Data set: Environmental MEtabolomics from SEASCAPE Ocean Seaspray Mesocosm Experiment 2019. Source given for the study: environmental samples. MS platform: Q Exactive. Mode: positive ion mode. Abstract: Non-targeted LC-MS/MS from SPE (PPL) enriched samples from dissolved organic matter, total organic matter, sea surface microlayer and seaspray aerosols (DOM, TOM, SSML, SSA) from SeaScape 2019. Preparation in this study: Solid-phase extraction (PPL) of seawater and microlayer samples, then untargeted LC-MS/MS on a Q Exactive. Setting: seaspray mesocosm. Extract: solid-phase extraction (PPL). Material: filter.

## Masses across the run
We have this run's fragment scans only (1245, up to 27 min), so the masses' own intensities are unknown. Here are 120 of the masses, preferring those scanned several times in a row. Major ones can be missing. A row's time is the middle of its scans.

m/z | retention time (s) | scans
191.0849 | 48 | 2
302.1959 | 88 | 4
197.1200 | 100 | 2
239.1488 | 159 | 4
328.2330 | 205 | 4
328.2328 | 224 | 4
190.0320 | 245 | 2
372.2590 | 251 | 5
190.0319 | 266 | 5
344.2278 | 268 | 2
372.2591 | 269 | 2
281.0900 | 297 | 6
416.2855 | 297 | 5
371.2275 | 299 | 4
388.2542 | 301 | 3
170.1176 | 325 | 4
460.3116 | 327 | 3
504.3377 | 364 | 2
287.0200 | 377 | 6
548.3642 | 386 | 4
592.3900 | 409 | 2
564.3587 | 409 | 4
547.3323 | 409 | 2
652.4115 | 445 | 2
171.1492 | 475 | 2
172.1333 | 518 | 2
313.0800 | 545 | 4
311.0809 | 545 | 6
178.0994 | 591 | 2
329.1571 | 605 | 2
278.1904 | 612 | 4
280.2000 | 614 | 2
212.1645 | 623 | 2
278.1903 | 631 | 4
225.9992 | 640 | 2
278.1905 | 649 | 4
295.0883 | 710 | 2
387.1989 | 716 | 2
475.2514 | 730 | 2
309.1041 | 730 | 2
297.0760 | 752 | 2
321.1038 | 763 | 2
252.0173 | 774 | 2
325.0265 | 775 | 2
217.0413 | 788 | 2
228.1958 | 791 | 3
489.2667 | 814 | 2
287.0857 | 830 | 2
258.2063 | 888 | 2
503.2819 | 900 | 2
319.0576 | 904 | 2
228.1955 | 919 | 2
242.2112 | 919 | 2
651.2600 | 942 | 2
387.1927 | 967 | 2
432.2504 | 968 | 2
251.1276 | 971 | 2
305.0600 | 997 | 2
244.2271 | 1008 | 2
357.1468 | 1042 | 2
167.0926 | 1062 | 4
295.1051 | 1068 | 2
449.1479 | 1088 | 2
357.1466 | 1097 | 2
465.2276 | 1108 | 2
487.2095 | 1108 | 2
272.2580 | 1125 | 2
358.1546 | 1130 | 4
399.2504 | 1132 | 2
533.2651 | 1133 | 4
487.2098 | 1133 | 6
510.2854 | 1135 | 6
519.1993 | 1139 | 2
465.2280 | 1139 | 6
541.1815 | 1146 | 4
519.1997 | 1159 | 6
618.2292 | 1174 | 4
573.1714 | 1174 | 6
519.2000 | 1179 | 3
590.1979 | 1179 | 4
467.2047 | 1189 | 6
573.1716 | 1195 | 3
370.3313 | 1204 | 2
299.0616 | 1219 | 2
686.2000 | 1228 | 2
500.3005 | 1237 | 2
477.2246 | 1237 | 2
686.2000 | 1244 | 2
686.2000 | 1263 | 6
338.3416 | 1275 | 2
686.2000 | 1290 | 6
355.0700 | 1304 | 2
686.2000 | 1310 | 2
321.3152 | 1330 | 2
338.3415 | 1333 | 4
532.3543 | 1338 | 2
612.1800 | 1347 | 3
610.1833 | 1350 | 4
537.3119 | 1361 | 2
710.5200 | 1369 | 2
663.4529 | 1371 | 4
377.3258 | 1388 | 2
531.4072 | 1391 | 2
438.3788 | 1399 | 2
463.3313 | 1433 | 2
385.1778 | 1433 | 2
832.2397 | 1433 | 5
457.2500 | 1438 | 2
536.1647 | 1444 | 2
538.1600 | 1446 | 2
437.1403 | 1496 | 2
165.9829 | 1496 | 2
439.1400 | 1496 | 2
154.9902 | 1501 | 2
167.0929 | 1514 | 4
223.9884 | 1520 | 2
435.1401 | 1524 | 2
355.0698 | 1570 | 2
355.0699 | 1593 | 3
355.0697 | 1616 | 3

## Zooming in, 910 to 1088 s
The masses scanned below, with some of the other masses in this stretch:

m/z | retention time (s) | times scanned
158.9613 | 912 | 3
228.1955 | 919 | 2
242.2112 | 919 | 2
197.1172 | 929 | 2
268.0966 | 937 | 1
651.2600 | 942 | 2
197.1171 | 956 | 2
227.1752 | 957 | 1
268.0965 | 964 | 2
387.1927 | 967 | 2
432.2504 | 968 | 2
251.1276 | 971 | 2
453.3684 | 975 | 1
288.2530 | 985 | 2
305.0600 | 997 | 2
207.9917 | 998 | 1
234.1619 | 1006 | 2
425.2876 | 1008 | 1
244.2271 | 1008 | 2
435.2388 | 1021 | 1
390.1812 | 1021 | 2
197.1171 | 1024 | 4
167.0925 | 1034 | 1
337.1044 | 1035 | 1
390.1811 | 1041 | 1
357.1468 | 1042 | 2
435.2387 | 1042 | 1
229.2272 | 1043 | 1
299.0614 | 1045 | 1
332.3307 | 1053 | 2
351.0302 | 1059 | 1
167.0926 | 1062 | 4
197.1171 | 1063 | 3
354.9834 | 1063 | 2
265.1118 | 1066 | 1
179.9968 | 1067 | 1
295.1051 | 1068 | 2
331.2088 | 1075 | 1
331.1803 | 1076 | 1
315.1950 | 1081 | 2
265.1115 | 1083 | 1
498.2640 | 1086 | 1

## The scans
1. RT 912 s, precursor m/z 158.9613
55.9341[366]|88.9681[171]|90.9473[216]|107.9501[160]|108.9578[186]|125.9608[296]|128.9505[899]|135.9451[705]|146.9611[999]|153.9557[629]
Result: Likely salt cluster ion. Confidence 0.80.

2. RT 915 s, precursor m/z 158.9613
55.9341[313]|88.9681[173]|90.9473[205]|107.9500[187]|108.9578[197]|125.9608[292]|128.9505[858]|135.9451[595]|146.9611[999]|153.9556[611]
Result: Likely salt cluster ion. Confidence 0.80.

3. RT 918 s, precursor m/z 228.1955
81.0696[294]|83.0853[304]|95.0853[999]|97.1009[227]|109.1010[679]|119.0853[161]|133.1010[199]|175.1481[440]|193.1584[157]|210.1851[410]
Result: Composition C13H26NO2+; not identified further. Confidence 1.00.

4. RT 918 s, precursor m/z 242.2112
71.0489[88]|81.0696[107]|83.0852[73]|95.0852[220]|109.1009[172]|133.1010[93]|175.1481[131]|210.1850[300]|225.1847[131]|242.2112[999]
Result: Composition C14H28NO2+; not identified further. Confidence 1.00.

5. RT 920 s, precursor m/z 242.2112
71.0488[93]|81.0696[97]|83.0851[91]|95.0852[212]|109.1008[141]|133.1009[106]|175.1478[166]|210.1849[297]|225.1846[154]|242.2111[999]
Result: Composition C14H28NO2+; not identified further. Confidence 1.00.

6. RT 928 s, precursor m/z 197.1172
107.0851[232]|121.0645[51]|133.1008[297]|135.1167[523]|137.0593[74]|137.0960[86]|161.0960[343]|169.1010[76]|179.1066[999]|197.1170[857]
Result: C11H16O3, [M+H]+: Loliolide or an isomer (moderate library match). CC1(C)CC(O)CC2(C)OC(=O)C=C12

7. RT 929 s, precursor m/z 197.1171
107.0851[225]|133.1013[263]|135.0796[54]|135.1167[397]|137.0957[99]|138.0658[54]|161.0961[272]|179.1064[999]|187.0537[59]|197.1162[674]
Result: Tentative: Loliolide (C11H16O3, [M+H]+), CC1(C)CC(O)CC2(C)OC(=O)C=C12, or a close isomer.

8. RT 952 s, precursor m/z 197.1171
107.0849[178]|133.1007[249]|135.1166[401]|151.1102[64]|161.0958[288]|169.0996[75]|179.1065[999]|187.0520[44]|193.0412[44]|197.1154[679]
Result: Tentatively Loliolide, CC1(C)CC(O)CC2(C)OC(=O)C=C12 or a related isomer (C11H16O3, [M+H]+). Confidence 0.53.
Candidates for C11H16O3 [M+H]+, with the chance of each:
0.40 Loliolide, CC1(C)CC(O)CC2(C)OC(=O)C=C12
0.60 other

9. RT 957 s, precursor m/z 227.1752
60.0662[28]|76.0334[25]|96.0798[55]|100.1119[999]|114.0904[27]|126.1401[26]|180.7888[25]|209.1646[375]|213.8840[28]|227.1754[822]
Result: Likely formula C12H22N2O2 ([M+H]+, ion C12H23N2O2+). Confidence 0.82.
Candidates for C12H22N2O2 [M+H]+, with the chance of each:
0.37 1,8-diazacyclotetradecane-2,7-dione, O=C1CCCCC(=O)NCCCCCCN1
0.63 other

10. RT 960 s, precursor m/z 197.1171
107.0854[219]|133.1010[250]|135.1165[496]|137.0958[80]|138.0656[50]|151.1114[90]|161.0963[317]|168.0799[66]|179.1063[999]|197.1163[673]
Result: Tentative: Loliolide (C11H16O3, [M+H]+), CC1(C)CC(O)CC2(C)OC(=O)C=C12, or a close isomer.

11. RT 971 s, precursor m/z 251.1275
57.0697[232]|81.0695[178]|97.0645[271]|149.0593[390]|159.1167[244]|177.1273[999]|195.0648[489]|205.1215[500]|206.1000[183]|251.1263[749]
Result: Likely formula C14H18O4 ([M+H]+, ion C14H19O4+). Confidence 0.87.
Candidates for C14H18O4 [M+H]+, with the chance of each:
0.08 CC1=C(C)C2(C)OC1(C)C1(C)C(=O)OC(=O)C21C
0.05 3,6-ditert-butylfuro[3,2-b]furan-2,5-dione, CC(C)(C)C1=C2OC(=O)C(C(C)(C)C)=C2OC1=O
0.03 C=CC1(C)COC(=O)C12OC(C(C)CC)=CC2=O
0.84 other

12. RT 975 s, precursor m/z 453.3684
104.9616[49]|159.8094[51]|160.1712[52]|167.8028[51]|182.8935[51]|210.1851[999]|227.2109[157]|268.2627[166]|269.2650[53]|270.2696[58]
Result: Tentative formulas, best first: C26H49N2O4+ 0.32.

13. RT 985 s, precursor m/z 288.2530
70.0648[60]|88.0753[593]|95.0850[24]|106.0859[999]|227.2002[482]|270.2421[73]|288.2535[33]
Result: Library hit: Lauryl diethanolamide; C16H33NO3; [M+H]+; CCCCCCCCCCCC(=O)N(CCO)CCO. Branching and double-bond position are not determined by this spectrum.

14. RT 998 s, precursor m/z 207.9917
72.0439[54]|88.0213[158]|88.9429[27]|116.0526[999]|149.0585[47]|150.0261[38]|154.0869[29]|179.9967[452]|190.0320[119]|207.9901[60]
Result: Mass differences fit CO to 179.9967. Small ions: 72.0439 C3H6NO+.

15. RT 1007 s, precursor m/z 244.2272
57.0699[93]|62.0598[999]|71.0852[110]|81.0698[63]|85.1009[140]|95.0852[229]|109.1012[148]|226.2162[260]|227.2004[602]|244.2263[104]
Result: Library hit: N-lauroylethanolamine; C14H29NO2; [M+H]+; C(=O)(CCCCCCCCCCC)NCCO. Lipid shorthand: NAE 12:0. Chain, branch and double-bond positions are not determined.

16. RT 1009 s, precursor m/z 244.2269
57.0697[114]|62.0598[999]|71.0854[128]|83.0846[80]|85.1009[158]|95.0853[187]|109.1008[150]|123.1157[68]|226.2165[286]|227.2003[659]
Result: N-lauroylethanolamine, C14H29NO2, [M+H]+, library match (level 2). SMILES CCCCCCCCCCCC(=O)NCCO Shorthand NAE 12:0. Chain isomers are possible.

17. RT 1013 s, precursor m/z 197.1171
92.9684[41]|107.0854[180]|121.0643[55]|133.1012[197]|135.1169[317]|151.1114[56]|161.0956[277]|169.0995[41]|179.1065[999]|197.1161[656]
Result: [M+H]+ of Loliolide (C11H16O3); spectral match. CC1(C)CC(O)CC2(C)OC(=O)C=C12

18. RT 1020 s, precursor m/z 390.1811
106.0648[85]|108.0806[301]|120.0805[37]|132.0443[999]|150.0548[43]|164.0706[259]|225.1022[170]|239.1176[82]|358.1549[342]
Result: Likely formula C23H23N3O3 ([M+H]+, ion C23H24N3O3+). Confidence 0.95.

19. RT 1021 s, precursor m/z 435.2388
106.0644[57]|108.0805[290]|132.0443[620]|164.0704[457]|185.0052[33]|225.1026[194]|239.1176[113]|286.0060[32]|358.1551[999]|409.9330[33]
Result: Best ion formula, uncertain: C25H31N4O3+. Confidence 0.62.

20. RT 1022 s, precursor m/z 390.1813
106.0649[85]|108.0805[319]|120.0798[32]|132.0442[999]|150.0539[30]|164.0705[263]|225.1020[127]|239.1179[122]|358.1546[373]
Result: Likely formula C23H23N3O3 ([M+H]+, ion C23H24N3O3+). Confidence 0.95.

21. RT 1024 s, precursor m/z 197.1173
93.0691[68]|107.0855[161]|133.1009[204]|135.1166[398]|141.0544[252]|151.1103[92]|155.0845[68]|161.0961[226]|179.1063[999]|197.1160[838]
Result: [M+H]+ of C11H16O3. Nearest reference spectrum Loliolide, CC1(C)CC(O)CC2(C)OC(=O)C=C12; the fit is partial, so an isomer is as likely.

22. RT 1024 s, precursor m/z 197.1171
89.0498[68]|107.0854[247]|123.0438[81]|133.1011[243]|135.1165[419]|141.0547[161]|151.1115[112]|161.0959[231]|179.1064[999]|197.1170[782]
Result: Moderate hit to Loliolide, CC1(C)CC(O)CC2(C)OC(=O)C=C12; C11H16O3 as [M+H]+. The formula is firmer than the structure.

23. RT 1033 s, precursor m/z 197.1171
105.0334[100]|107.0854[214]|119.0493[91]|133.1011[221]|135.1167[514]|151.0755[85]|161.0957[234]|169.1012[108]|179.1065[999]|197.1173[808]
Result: Level 2: Loliolide | C11H16O3 | [M+H]+ | CC1(C)CC(O)CC2(C)OC(=O)C=C12

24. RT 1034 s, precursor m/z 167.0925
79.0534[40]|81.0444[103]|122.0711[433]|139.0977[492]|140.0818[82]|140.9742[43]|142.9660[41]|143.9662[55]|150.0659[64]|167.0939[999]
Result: Tentative formulas, best first: C7H11N4O+ 0.81. Mass differences fit NH3 to 150.0659, HCN to 140.0818, CO to 139.0977, CH3NO to 122.0711. Small ions: 140.0818 C6H10N3O+, 139.0977 C6H11N4+, 122.0711 C6H8N3+, 81.0444 C4H5N2+.

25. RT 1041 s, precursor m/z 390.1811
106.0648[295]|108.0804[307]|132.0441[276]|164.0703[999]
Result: Composition C23H24N3O3+; not identified further. Confidence 0.96.

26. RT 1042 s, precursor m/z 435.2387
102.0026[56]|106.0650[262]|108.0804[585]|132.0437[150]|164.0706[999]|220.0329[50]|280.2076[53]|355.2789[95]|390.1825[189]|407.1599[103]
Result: Best ion formula, uncertain: C25H31N4O3+. Confidence 0.55.

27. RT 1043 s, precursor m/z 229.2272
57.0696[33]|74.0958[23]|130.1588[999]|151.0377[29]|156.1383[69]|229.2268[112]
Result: Likely formula C13H28N2O ([M+H]+, ion C13H29N2O+). Confidence 0.98.
Candidates for C13H28N2O [M+H]+, with the chance of each:
0.22 1,1,3-tributylurea, CCCCNC(=O)N(CCCC)CCCC
0.78 other

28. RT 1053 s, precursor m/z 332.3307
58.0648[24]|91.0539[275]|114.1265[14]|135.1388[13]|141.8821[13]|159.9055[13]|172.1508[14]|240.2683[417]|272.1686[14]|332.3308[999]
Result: [M]+ of C23H42N: Benzyl-dimethyl-tetradecylammonium, CCCCCCCCCCCCCC[N+](C)(C)Cc1ccccc1, or an isomer much like it. Confidence 0.94.

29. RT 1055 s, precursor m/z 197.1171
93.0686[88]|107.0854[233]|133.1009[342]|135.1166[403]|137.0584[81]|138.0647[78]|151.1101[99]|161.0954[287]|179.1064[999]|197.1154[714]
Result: Level 2: Loliolide | C11H16O3 | [M+H]+ | CC1(C)CC(O)CC2(C)OC(=O)C=C12 Stereochemistry is not determined.

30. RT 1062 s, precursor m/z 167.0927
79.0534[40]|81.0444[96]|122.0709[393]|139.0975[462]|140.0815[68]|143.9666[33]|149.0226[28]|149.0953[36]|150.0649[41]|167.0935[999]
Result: Likely formula C7H10N4O ([M+H]+, ion C7H11N4O+). Confidence 0.87. Class: Diazines.
Candidates for C7H10N4O [M+H]+, with the chance of each:
0.37 4-amino-5-formamidomethyl-2-methylpyrimidine, Cc1ncc(CNC=O)c(N)n1
0.63 other

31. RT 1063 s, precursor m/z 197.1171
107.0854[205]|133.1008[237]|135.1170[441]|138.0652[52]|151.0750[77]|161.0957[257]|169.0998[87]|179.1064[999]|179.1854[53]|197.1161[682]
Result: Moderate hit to Loliolide, CC1(C)CC(O)CC2(C)OC(=O)C=C12; C11H16O3 as [M+H]+. The formula is firmer than the structure.

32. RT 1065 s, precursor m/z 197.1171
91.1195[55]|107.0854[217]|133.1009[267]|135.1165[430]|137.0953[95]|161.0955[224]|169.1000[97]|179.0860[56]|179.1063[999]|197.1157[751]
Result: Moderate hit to Loliolide, C1(=O)C=C2C(C)(C)CC(O)CC2(C)O1; C11H16O3 as [M+H]+. The formula is firmer than the structure.

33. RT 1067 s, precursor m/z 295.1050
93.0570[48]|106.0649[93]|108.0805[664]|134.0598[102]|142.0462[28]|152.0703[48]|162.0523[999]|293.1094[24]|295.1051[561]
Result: Likely formula C15H13F3N2O ([M+H]+, ion C15H14F3N2O+). Confidence 1.00. Class: Benzene and substituted derivatives.
Candidates for C15H13F3N2O [M+H]+, with the chance of each:
0.48 1-(4-methylphenyl)-3-[3-(trifluoromethyl)phenyl]urea, Cc1ccc(NC(=O)Nc2cccc(C(F)(F)F)c2)cc1
0.09 1-(2-methylphenyl)-3-[3-(trifluoromethyl)phenyl]urea, Cc1ccccc1NC(=O)Nc1cccc(C(F)(F)F)c1
0.43 other

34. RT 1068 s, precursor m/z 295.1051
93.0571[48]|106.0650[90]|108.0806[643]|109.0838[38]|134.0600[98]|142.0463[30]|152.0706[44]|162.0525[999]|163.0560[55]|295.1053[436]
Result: Likely formula C15H13F3N2O ([M+H]+, ion C15H14F3N2O+). Confidence 1.00. Class: Benzene and substituted derivatives.
Candidates for C15H13F3N2O [M+H]+, with the chance of each:
0.48 1-(4-methylphenyl)-3-[3-(trifluoromethyl)phenyl]urea, Cc1ccc(NC(=O)Nc2cccc(C(F)(F)F)c2)cc1
0.09 1-(2-methylphenyl)-3-[3-(trifluoromethyl)phenyl]urea, Cc1ccccc1NC(=O)Nc1cccc(C(F)(F)F)c1
0.43 other

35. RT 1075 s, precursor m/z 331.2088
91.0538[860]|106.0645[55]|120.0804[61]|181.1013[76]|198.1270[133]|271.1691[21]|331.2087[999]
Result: Tentative formulas, best first: C21H31OS+ 0.35. Small ions: 120.0804 C8H10N+, 106.0645 C7H8N+, 91.0538 C7H7+. Commonly read as 91.0538 (benzyl or tropylium), though other structures fit.

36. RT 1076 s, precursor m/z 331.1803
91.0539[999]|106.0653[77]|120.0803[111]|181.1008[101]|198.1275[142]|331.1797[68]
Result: Likely formula C22H22N2O ([M+H]+, ion C22H23N2O+). Confidence 0.97.

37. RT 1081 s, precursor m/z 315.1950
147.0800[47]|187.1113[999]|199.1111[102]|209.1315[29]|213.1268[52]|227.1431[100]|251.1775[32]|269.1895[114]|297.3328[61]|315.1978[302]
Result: 1,4a-dimethyl-9-oxo-7-propan-2-yl-3,4,10,10a-tetrahydro-2H-phenanthrene-1-carboxylic acid, C20H26O3, [M+H]+, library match (level 2). SMILES CC(C)c1ccc2c(c1)C(=O)CC1C(C)(C(=O)O)CCCC21C

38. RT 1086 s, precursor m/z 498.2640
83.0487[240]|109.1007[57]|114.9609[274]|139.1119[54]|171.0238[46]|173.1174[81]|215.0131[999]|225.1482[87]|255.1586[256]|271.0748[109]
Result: Small ions: 173.1174 C9H17O3+, 139.1119 C9H15O+, 109.1007 C8H13+, 83.0487 C5H7O+.

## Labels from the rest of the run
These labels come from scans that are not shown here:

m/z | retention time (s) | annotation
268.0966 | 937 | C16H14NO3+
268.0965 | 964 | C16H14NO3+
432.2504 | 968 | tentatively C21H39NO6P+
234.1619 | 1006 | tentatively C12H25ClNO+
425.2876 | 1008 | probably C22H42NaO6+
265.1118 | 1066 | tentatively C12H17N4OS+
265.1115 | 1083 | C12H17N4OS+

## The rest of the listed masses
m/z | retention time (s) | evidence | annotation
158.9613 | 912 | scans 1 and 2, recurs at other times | probably a salt cluster ion (perhaps background, or a peak's tail)
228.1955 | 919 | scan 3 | C13H26NO2+
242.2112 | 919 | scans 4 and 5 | C14H28NO2+
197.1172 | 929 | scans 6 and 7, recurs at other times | tentatively Loliolide or an isomer, C11H16O3 [M+H]+ (perhaps background, or a peak's tail)
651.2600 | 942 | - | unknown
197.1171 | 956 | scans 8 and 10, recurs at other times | tentatively Loliolide or an isomer, C11H16O3 [M+H]+ (perhaps background, or a peak's tail)
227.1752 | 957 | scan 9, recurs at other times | probably C12H22N2O2 [M+H]+ (perhaps background, or a peak's tail)
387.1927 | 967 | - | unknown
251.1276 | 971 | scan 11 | probably C14H18O4 [M+H]+
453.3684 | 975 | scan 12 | unknown
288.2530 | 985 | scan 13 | putatively Lauryl diethanolamide or an isomer, C16H33NO3 [M+H]+, usually a lab contaminant
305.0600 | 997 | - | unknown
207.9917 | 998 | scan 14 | unknown
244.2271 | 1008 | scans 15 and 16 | putatively N-lauroylethanolamine or an isomer, C14H29NO2 [M+H]+
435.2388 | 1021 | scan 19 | tentatively C25H31N4O3+
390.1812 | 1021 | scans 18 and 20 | probably C23H23N3O3 [M+H]+
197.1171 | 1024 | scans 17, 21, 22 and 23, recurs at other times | putatively Loliolide, C11H16O3 [M+H]+ (perhaps background, or a peak's tail)
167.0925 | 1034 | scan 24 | unknown
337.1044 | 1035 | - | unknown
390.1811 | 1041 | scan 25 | C23H24N3O3+
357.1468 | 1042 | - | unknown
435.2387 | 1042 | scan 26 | tentatively C25H31N4O3+
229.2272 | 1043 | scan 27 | probably C13H28N2O [M+H]+
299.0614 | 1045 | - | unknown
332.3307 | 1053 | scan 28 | Benzyl-dimethyl-tetradecylammonium or an isomer, C23H42N [M]+, usually a lab contaminant
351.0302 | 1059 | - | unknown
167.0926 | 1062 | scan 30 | probably C7H10N4O [M+H]+
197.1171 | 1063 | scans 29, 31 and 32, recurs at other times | putatively Loliolide, C11H16O3 [M+H]+ (perhaps background, or a peak's tail)
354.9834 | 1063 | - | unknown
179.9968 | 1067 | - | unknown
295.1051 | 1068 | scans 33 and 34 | probably C15H13F3N2O [M+H]+
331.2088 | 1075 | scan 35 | unknown
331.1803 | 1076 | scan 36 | probably C22H22N2O [M+H]+
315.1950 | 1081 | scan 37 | putatively 1,4a-dimethyl-9-oxo-7-propan-2-yl-3,4,10,10a-tetrahydro-2H-phenanthrene-1-carboxylic acid, C20H26O3 [M+H]+
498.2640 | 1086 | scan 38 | unknown